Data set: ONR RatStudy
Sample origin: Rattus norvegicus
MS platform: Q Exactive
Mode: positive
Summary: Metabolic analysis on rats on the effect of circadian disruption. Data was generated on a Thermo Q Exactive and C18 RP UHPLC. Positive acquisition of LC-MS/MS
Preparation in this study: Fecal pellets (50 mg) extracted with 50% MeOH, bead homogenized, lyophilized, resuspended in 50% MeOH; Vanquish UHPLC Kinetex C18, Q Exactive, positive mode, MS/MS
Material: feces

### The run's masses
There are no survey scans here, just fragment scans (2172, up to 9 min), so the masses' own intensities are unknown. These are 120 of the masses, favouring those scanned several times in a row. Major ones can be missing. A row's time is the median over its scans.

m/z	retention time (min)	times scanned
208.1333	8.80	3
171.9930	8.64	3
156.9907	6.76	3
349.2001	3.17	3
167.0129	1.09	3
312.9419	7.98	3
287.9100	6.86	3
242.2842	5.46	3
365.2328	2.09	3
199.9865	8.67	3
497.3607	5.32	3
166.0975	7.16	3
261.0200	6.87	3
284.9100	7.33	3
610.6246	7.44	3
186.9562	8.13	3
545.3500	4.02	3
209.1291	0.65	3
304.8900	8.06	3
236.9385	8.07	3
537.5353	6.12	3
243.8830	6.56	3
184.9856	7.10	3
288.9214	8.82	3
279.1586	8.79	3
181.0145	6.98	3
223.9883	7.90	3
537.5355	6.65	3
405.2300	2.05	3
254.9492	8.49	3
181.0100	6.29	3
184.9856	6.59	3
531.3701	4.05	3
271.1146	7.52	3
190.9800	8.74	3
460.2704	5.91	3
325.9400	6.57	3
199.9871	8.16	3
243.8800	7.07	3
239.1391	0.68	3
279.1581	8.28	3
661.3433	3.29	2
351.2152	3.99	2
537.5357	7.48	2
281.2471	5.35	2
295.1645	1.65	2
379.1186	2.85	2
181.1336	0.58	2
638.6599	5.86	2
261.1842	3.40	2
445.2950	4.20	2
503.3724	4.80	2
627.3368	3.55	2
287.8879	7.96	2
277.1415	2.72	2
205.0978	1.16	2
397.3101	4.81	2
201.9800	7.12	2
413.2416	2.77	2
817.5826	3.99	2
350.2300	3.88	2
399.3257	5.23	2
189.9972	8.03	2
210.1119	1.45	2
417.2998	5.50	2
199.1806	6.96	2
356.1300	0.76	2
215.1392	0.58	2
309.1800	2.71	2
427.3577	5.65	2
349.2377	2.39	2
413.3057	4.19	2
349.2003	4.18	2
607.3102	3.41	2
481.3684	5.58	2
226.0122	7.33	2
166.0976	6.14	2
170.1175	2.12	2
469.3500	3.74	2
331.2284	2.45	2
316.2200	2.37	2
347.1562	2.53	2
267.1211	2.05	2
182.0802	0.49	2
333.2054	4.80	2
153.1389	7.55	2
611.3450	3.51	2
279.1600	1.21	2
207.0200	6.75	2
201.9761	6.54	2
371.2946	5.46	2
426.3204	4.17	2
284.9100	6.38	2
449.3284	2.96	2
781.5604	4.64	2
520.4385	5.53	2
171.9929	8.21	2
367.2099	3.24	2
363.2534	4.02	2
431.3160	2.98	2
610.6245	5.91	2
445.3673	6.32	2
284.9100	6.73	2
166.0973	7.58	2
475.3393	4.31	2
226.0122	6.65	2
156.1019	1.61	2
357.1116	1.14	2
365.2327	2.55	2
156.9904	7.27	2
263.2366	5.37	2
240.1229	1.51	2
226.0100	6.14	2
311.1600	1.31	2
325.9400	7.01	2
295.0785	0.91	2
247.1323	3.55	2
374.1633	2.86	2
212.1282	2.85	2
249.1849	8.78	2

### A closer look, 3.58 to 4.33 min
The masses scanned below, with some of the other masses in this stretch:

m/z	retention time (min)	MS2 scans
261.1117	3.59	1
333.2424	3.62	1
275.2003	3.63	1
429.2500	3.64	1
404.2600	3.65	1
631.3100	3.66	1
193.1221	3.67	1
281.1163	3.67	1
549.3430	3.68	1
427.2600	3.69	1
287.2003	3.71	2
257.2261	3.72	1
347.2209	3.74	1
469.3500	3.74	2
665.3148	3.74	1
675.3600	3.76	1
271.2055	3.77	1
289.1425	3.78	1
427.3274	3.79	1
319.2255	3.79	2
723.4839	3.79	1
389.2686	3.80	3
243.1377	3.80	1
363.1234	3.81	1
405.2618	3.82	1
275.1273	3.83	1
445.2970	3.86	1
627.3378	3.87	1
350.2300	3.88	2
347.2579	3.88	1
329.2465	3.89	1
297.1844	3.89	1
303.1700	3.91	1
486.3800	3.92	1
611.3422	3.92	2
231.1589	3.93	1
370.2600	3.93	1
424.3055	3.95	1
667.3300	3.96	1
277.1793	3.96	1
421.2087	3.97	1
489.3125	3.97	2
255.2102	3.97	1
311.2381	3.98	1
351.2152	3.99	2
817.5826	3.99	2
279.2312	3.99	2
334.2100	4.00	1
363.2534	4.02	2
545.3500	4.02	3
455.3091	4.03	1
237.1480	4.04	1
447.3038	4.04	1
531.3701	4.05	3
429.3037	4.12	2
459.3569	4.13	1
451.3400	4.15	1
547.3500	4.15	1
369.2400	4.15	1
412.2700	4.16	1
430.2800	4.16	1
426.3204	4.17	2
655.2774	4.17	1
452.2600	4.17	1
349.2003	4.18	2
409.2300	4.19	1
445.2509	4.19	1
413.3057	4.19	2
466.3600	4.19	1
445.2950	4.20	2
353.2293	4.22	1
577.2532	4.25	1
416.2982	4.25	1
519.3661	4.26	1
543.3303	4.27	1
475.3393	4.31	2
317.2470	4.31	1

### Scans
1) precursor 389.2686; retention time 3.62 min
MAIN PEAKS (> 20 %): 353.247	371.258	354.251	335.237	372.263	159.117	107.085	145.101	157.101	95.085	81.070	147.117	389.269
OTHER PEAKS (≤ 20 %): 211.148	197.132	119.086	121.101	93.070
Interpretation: C24H37O4+; most likely C24H40O6 as [M+H-2H2O]+. No structure assigned. Confidence 0.82. Class: Steroids and steroid derivatives.
Chance of each structure:
- 3beta,7alpha,12alpha-Trihydroxychol-5-en-24-oic Acid, CC(CCC(=O)O)C1CCC2C3C(O)C=C4CC(O)CCC4(C)C3CC(O)C12C as [M+H-H2O]+, p=0.11
- CC(CCC(=O)O)C1CCC2C3C(O)C(O)C4CC(O)CCC4(C)C3CC(O)C12C as [M+H-2H2O]+, p=0.05
- CC(CCC(=O)O)C1CCC2C3C(=O)C(O)C4CC(O)CCC4(C)C3CCC12C as [M+H-H2O]+, p=0.04
- not listed, p=0.80
Fragment ions:
- 389.269: precursor
- 371.258: C24H35O3+
- 353.247: C24H33O2+
- 335.237: C24H31O+
- 211.148: C16H19+
- 197.132: C15H17+
- 159.117: C12H15+
- 157.101: C12H13+
- 147.117: C11H15+
- 145.101: C11H13+
- 119.086: C9H11+
- 107.085: C8H11+
- 95.085: C7H11+
- 93.070: C7H9+
- 81.070: C6H9+

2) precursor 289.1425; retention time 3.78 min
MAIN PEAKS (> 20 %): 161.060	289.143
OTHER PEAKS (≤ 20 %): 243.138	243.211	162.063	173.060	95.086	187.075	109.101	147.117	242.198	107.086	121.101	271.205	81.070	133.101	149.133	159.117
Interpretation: C17H21O4+; most likely C17H20O4 as [M+H]+. No structure assigned. Confidence 0.96.
Chance of each structure for C17H20O4 [M+H]+:
- CC1(C(=O)O)CCCC2(C)c3ccc(O)cc3C(=O)CC12, p=0.44
- not listed, p=0.56
Fragment ions:
- 289.143: precursor
- 243.138: C16H19O2+
- 187.075: C12H11O2+
- 173.060: C11H9O2+
- 161.060: C10H9O2+
- 159.117: C12H15+
- 149.133: C11H17+
- 147.117: C11H15+
- 133.101: C10H13+
- 109.101: C8H13+
- 107.086: C8H11+
- 95.086: C7H11+
- 81.070: C6H9+

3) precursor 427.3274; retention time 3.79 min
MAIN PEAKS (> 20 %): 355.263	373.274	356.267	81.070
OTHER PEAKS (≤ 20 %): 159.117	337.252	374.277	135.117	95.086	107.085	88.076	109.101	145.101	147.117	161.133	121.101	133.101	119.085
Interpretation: Tentatively Muricholic acid, CC(CCC(=O)O)C1CCC2C3C(O)C(O)C4CC(O)CCC4(C)C3CCC12C (C24H40O5, [M+NH4]+). What was isolated is the M+1 isotope of that ion. Confidence 0.59.

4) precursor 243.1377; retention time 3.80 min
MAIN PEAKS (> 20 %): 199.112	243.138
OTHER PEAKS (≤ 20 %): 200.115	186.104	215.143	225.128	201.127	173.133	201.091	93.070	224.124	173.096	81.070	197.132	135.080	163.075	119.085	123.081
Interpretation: Composition C16H19O2+; not identified further. Confidence 1.00.
Fragment ions:
- 243.138: precursor
- 225.128: C16H17O+
- 215.143: C15H19O+
- 201.127: C14H17O+
- 201.091: C13H13O2+
- 199.112: C14H15O+
- 197.132: C15H17+
- 186.104: C13H14O+•
- 173.133: C13H17+
- 173.096: C12H13O+
- 93.070: C7H9+
- 81.070: C6H9+

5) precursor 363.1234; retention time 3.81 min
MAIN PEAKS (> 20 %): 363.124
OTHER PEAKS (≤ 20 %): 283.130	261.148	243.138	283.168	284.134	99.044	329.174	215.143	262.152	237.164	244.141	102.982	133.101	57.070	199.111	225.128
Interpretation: C17H24NaO5S+; most likely C17H24O5S as [M+Na]+. No structure assigned. Another ion of the same compound would help confirm this. Confidence 0.90.
Fragment ions:
- 363.124: precursor
- 283.168: C17H24NaO2+
- 283.130: C16H20NaO3+
- 261.148: C16H21O3+
- 215.143: C15H19O+
- 102.982: CH4NaO2S+
- 99.044: C5H7O2+

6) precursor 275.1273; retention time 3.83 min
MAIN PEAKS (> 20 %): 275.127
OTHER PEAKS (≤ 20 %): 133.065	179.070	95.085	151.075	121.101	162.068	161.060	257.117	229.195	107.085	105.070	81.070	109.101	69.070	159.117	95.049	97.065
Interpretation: Composition C16H19O4+; not identified further. Confidence 1.00.
Fragment ions:
- 275.127: precursor
- 257.117: C16H17O3+
- 179.070: C10H11O3+
- 162.068: C10H10O2+•
- 161.060: C10H9O2+
- 159.117: C12H15+
- 151.075: C9H11O2+
- 133.065: C9H9O+
- 109.101: C8H13+
- 107.085: C8H11+
- 105.070: C8H9+
- 97.065: C6H9O+
- 95.085: C7H11+
- 95.049: C6H7O+
- 81.070: C6H9+
- 69.070: C5H9+

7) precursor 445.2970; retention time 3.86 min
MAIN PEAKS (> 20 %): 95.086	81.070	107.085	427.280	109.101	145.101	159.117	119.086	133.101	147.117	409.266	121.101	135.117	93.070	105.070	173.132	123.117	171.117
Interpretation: Composition C27H41O5+; not identified further. Confidence 0.99.
Fragment ions:
- 173.132: C13H17+
- 171.117: C13H15+
- 159.117: C12H15+
- 147.117: C11H15+
- 145.101: C11H13+
- 135.117: C10H15+
- 133.101: C10H13+
- 123.117: C9H15+
- 119.086: C9H11+
- 109.101: C8H13+
- 107.085: C8H11+
- 105.070: C8H9+
- 95.086: C7H11+
- 93.070: C7H9+
- 81.070: C6H9+

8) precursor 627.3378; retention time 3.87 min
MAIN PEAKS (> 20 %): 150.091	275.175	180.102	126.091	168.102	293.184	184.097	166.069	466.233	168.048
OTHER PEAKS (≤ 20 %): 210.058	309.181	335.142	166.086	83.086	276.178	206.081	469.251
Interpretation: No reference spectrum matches. Formula: undetermined. Fragments with one fitting formula: 83.086 C6H11+.

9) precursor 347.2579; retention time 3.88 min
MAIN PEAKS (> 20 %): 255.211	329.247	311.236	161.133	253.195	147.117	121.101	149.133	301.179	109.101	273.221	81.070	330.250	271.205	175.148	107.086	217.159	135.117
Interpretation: Composition C22H35O3+; not identified further. Confidence 1.00. Class: Steroids and steroid derivatives.
Chance of each structure:
- CC1C(=O)OC2CC3C4CCC5CC(O)CCC5(C)C4CCC3(C)C21 as [M+H]+, p=0.13
- Dinordeoxycholic acid, CC(C(=O)O)C1CCC2C3CCC4CC(O)CCC4(C)C3CC(O)C12C as [M+H-H2O]+, p=0.06
- Bis-nor-chenodeoxycholic-acid, CC(C(=O)O)C1CCC2C3C(O)CC4CC(O)CCC4(C)C3CCC12C as [M+H-H2O]+, p=0.04
- not listed, p=0.77
Fragment ions:
- 329.247: C22H33O2+
- 311.236: C22H31O+
- 273.221: C19H29O+
- 271.205: C19H27O+
- 255.211: C19H27+
- 253.195: C19H25+
- 217.159: C15H21O+
- 175.148: C13H19+
- 161.133: C12H17+
- 149.133: C11H17+
- 147.117: C11H15+
- 135.117: C10H15+
- 109.101: C8H13+
- 107.086: C8H11+
- 81.070: C6H9+

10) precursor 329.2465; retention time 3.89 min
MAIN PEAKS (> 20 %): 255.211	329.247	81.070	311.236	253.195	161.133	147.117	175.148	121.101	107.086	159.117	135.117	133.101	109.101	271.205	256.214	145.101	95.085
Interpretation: Composition C22H33O2+; not identified further. Confidence 1.00.
Fragment ions:
- 329.247: precursor
- 311.236: C22H31O+
- 271.205: C19H27O+
- 255.211: C19H27+
- 253.195: C19H25+
- 175.148: C13H19+
- 161.133: C12H17+
- 159.117: C12H15+
- 147.117: C11H15+
- 145.101: C11H13+
- 135.117: C10H15+
- 133.101: C10H13+
- 109.101: C8H13+
- 107.086: C8H11+
- 95.085: C7H11+
- 81.070: C6H9+

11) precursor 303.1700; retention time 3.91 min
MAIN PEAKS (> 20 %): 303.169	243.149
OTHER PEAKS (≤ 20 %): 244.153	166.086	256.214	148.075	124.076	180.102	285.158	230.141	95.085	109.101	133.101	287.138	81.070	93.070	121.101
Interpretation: Composition C17H23N2O3+; not identified further. Confidence 0.99. Class: Tetrapyrroles and derivatives.
Fragment ions:
- 303.169: precursor
- 285.158: C17H21N2O2+
- 243.149: C15H19N2O+
- 180.102: C10H14NO2+
- 166.086: C9H12NO2+
- 148.075: C9H10NO+
- 133.101: C10H13+
- 124.076: C7H10NO+
- 109.101: C8H13+
- 95.085: C7H11+

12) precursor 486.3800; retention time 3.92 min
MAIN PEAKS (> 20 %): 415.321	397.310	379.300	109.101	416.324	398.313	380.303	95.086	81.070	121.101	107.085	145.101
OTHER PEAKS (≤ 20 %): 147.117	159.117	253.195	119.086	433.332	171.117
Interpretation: C27H52NO6+; most likely C27H48O6 as [M+NH4]+. No structure assigned. Confidence 0.97. Class: Steroids and steroid derivatives.
Fragment ions:
- 433.332: C27H45O4+
- 415.321: C27H43O3+
- 397.310: C27H41O2+
- 253.195: C19H25+
- 171.117: C13H15+
- 159.117: C12H15+
- 147.117: C11H15+
- 145.101: C11H13+
- 119.086: C9H11+
- 109.101: C8H13+
- 107.085: C8H11+
- 95.086: C7H11+
- 81.070: C6H9+

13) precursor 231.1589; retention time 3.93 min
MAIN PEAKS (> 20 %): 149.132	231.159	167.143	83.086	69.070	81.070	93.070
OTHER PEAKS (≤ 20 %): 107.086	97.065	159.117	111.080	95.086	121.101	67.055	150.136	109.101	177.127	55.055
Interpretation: C12H23O4+; most likely C12H22O4 as [M+H]+. No structure assigned. Confidence 0.98.
Chance of each structure for C12H22O4 [M+H]+:
- Dodecanedioic acid, O=C(O)CCCCCCCCCCC(=O)O, p=0.40
- not listed, p=0.60
Fragment ions:
- 231.159: precursor
- 177.127: C12H17O+
- 167.143: C11H19O+
- 159.117: C12H15+
- 149.132: C11H17+
- 111.080: C7H11O+
- 109.101: C8H13+
- 107.086: C8H11+
- 97.065: C6H9O+
- 95.086: C7H11+
- 93.070: C7H9+
- 83.086: C6H11+
- 81.070: C6H9+
- 69.070: C5H9+
- 67.055: C5H7+
- 55.055: C4H7+

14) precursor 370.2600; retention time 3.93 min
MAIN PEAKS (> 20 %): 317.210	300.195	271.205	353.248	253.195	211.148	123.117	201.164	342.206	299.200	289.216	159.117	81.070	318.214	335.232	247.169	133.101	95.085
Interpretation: Composition C20H36NO5+; not identified further. Confidence 0.93.
Fragment ions:
- 317.210: C20H29O3+
- 300.195: C19H26NO2+
- 299.200: C20H27O2+
- 289.216: C19H29O2+
- 271.205: C19H27O+
- 253.195: C19H25+
- 201.164: C15H21+
- 159.117: C12H15+
- 133.101: C10H13+
- 123.117: C9H15+
- 95.085: C7H11+
- 81.070: C6H9+

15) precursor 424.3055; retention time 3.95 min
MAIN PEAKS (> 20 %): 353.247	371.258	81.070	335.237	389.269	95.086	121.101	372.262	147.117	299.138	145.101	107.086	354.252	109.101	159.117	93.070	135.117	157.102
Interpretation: C24H42NO5+; most likely C24H38O5 as [M+NH4]+. No structure assigned. Confidence 1.00. Class: Steroids and steroid derivatives.
Chance of each structure for C24H38O5 [M+NH4]+:
- 3-Dehydrocholic acid, CC(CCC(=O)O)C1CCC2C3C(O)CC4CC(=O)CCC4(C)C3CC(O)C12C, p=0.13
- CC(CCC(=O)O)C1CCC2C3C(O)C(=O)C4CC(O)CCC4(C)C3CCC12C, p=0.11
- 2beta,3beta-Dihydroxy-6-oxo-5alpha-cholan-24-oic Acid, CC(CCC(=O)O)C1CCC2C3CC(=O)C4CC(O)C(O)CC4(C)C3CCC12C, p=0.06
- CC(CCC(=O)O)C1CCC2C3CC(=O)OC4CC(O)CCC4(C)C3CCC12C, p=0.04
- not listed, p=0.66
Fragment ions:
- 389.269: C24H37O4+
- 371.258: C24H35O3+
- 353.247: C24H33O2+
- 335.237: C24H31O+
- 159.117: C12H15+
- 157.102: C12H13+
- 147.117: C11H15+
- 145.101: C11H13+
- 135.117: C10H15+
- 109.101: C8H13+
- 107.086: C8H11+
- 95.086: C7H11+
- 93.070: C7H9+
- 81.070: C6H9+

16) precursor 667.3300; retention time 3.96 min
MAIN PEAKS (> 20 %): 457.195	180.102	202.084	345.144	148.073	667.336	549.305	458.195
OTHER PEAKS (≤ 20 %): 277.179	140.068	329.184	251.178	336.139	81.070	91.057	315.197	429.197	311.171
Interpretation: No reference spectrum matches. Formula: undetermined. Fragments with one fitting formula: 81.070 C6H9+.

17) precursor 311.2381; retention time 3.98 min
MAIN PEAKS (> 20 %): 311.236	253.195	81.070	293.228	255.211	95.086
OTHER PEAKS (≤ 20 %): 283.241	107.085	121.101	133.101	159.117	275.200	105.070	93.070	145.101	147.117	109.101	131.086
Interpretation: Tentative composition C22H31O+. Confidence 0.50.
Chance of each structure:
- CC(C=O)C1CCC2C3=CC=C4CC(O)CCC4(C)C3CCC21C as [M+H-H2O]+, p=0.29
- CC(C=O)C1CCC2C3C(O)C=C4CC(O)CCC4(C)C3CCC12C as [M+H-2H2O]+, p=0.06
- CC(C(=O)O)C1CCC2C3CCC4=CCC=CC4(C)C3CCC12C as [M+H-H2O]+, p=0.06
- not listed, p=0.59
Fragment ions:
- 311.236: precursor
- 293.228: C22H29+
- 283.241: C21H31+
- 255.211: C19H27+
- 253.195: C19H25+
- 159.117: C12H15+
- 147.117: C11H15+
- 145.101: C11H13+
- 133.101: C10H13+
- 131.086: C10H11+
- 109.101: C8H13+
- 107.085: C8H11+
- 105.070: C8H9+
- 95.086: C7H11+
- 93.070: C7H9+
- 81.070: C6H9+

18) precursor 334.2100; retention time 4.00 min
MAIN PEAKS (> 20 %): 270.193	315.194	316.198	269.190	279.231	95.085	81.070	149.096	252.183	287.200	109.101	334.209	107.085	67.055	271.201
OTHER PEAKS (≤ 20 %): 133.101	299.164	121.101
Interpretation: C20H29O4+; most likely C20H28O4 as [M+H]+. No structure assigned. What was isolated is the M+1 isotope of that ion. Confidence 0.80.

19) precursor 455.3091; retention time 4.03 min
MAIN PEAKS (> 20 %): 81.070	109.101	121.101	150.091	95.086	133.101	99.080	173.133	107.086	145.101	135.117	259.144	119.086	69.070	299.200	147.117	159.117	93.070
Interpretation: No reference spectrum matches. Tentative formulas, best first: C24H43N2O6+, score 0.31. Fragments with one fitting formula: 173.133 C13H17+, 159.117 C12H15+, 147.117 C11H15+, 145.101 C11H13+, 135.117 C10H15+, 133.101 C10H13+, 119.086 C9H11+, 109.101 C8H13+, 107.086 C8H11+, 95.086 C7H11+, 93.070 C7H9+, 81.070 C6H9+, 69.070 C5H9+.

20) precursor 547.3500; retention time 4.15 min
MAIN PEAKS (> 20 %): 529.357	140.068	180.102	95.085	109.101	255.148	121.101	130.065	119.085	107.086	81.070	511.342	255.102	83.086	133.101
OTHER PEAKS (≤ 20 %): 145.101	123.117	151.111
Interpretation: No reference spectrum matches. Formula: undetermined. Fragments with one fitting formula: 145.101 C11H13+, 133.101 C10H13+, 130.065 C9H8N+, 123.117 C9H15+, 119.085 C9H11+, 109.101 C8H13+, 107.086 C8H11+, 95.085 C7H11+, 83.086 C6H11+, 81.070 C6H9+. Possible markers: 130.065 (indole methylene).

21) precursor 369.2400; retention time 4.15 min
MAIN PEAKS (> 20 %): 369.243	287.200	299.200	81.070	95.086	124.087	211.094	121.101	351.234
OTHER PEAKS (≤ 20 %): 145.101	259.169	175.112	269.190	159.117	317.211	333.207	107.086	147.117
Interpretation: Tentative composition C24H33O3+. May be an in-source fragment. Confidence 0.77.
Fragment ions:
- 369.243: precursor
- 351.234: C24H31O2+
- 317.211: C20H29O3+
- 299.200: C20H27O2+
- 287.200: C19H27O2+
- 269.190: C19H25O+
- 259.169: C17H23O2+
- 175.112: C12H15O+
- 159.117: C12H15+
- 147.117: C11H15+
- 145.101: C11H13+
- 107.086: C8H11+
- 95.086: C7H11+
- 81.070: C6H9+

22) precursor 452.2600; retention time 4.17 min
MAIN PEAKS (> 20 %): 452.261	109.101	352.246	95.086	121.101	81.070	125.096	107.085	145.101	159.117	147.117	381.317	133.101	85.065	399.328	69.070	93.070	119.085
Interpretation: Tentative composition C22H39NNaO7+. Another ion of the same compound would help confirm this. Confidence 0.74.
Fragment ions:
- 452.261: precursor
- 159.117: C12H15+
- 147.117: C11H15+
- 145.101: C11H13+
- 133.101: C10H13+
- 125.096: C8H13O+
- 119.085: C9H11+
- 109.101: C8H13+
- 107.085: C8H11+
- 95.086: C7H11+
- 93.070: C7H9+
- 85.065: C5H9O+
- 81.070: C6H9+
- 69.070: C5H9+

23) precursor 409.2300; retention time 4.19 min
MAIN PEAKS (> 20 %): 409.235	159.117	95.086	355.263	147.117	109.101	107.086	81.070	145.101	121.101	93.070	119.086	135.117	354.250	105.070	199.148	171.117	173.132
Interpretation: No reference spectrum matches. Formula: undetermined. Fragments with one fitting formula: 173.132 C13H17+, 171.117 C13H15+, 159.117 C12H15+, 147.117 C11H15+, 145.101 C11H13+, 135.117 C10H15+, 119.086 C9H11+, 109.101 C8H13+, 107.086 C8H11+, 105.070 C8H9+, 95.086 C7H11+, 93.070 C7H9+, 81.070 C6H9+.

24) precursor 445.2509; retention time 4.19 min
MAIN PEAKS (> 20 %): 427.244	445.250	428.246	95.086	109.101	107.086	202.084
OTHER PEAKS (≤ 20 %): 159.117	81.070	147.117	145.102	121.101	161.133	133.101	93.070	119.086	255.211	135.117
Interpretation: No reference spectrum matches. Tentative formulas, best first: C25H37N2O3S+, score 0.31; C21H37N2O8+, score 0.23; C19H38N2NaO8+, score 0.09. Fragments with one fitting formula: 161.133 C12H17+, 159.117 C12H15+, 147.117 C11H15+, 145.102 C11H13+, 135.117 C10H15+, 133.101 C10H13+, 119.086 C9H11+, 109.101 C8H13+, 107.086 C8H11+, 95.086 C7H11+, 93.070 C7H9+, 81.070 C6H9+.

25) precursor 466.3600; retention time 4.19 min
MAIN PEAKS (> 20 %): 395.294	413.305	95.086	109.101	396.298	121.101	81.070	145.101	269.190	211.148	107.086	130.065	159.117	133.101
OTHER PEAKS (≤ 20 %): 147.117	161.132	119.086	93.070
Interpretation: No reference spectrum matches. Formula: undetermined. Fragments with one fitting formula: 161.132 C12H17+, 159.117 C12H15+, 147.117 C11H15+, 145.101 C11H13+, 133.101 C10H13+, 130.065 C9H8N+, 119.086 C9H11+, 109.101 C8H13+, 107.086 C8H11+, 95.086 C7H11+, 93.070 C7H9+, 81.070 C6H9+. Possible markers: 130.065 (indole methylene).

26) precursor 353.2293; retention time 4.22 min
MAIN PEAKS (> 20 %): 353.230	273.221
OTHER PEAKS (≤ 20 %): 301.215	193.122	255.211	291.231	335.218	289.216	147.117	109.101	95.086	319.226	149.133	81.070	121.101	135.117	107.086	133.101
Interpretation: Tentative composition C20H33O5+. Another ion of the same compound would help confirm this. Confidence 0.73.
Fragment ions:
- 353.230: precursor
- 291.231: C19H31O2+
- 289.216: C19H29O2+
- 273.221: C19H29O+
- 255.211: C19H27+
- 193.122: C12H17O2+
- 149.133: C11H17+
- 147.117: C11H15+
- 135.117: C10H15+
- 133.101: C10H13+
- 109.101: C8H13+
- 107.086: C8H11+
- 95.086: C7H11+
- 81.070: C6H9+

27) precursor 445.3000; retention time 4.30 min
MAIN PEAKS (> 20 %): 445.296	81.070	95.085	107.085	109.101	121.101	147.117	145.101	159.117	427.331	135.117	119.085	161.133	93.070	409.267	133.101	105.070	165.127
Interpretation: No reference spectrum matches. Formula: undetermined. Fragments with one fitting formula: 161.133 C12H17+, 159.117 C12H15+, 147.117 C11H15+, 145.101 C11H13+, 135.117 C10H15+, 133.101 C10H13+, 119.085 C9H11+, 109.101 C8H13+, 107.085 C8H11+, 105.070 C8H9+, 95.085 C7H11+, 93.070 C7H9+, 81.070 C6H9+.

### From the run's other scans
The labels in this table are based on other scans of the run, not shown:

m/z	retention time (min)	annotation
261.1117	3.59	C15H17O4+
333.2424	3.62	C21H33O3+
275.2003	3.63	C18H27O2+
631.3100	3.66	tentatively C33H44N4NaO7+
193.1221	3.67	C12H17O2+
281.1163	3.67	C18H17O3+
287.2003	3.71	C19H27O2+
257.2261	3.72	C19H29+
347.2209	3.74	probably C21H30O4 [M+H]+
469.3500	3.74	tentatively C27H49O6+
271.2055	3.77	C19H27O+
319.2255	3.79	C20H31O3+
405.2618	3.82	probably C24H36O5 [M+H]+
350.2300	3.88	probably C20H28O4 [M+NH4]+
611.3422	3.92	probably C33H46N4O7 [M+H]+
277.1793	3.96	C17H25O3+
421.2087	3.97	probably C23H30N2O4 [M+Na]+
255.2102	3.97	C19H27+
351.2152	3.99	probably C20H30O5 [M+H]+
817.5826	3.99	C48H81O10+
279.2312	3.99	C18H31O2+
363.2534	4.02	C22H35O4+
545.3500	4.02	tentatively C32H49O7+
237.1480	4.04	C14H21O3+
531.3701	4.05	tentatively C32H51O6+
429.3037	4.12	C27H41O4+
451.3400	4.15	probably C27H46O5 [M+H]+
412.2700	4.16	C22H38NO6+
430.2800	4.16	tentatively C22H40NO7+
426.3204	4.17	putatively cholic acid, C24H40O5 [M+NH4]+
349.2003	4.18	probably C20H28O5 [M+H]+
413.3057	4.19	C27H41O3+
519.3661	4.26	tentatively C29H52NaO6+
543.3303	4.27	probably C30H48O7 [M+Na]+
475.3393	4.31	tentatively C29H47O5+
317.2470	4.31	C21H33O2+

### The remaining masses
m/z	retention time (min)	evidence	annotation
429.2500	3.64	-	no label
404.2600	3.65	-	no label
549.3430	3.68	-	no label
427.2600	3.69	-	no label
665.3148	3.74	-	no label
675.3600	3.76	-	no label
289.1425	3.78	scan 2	probably C17H20O4 [M+H]+
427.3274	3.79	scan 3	perhaps an isotope peak of C24H44NO5+
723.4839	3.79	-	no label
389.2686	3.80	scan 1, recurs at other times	probably C24H40O6 [M+H-2H2O]+ (perhaps background, or a peak's tail)
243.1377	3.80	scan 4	C16H19O2+
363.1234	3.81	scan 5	probably C17H24O5S [M+Na]+
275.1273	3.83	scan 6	C16H19O4+
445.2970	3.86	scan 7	C27H41O5+
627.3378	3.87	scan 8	no label
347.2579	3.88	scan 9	C22H35O3+
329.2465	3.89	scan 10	C22H33O2+
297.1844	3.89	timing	probably [M+H-2H2O]+ of the molecule that gives 350.2300 (C20H28O4)
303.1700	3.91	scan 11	C17H23N2O3+
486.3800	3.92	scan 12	probably C27H48O6 [M+NH4]+
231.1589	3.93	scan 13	probably C12H22O4 [M+H]+
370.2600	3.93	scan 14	C20H36NO5+
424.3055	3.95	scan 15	probably C24H38O5 [M+NH4]+
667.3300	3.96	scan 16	no label
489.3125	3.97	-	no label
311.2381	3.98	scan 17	tentatively C22H31O+
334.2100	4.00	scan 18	perhaps an isotope peak of C20H29O4+
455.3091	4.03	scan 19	no label
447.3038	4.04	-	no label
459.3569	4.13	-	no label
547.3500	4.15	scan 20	no label
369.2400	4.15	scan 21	tentatively C24H33O3+
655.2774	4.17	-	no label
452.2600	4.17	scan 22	tentatively C22H39NNaO7+
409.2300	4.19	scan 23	no label
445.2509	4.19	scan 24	no label
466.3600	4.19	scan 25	no label
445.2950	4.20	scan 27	no label
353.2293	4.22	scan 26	tentatively C20H33O5+
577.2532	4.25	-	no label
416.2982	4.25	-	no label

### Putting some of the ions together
- At 3.88 min, 2 masses probably come from one molecule, C20H28O4: 350.2300 [M+NH4]+ and 297.1844 [M+H-2H2O]+.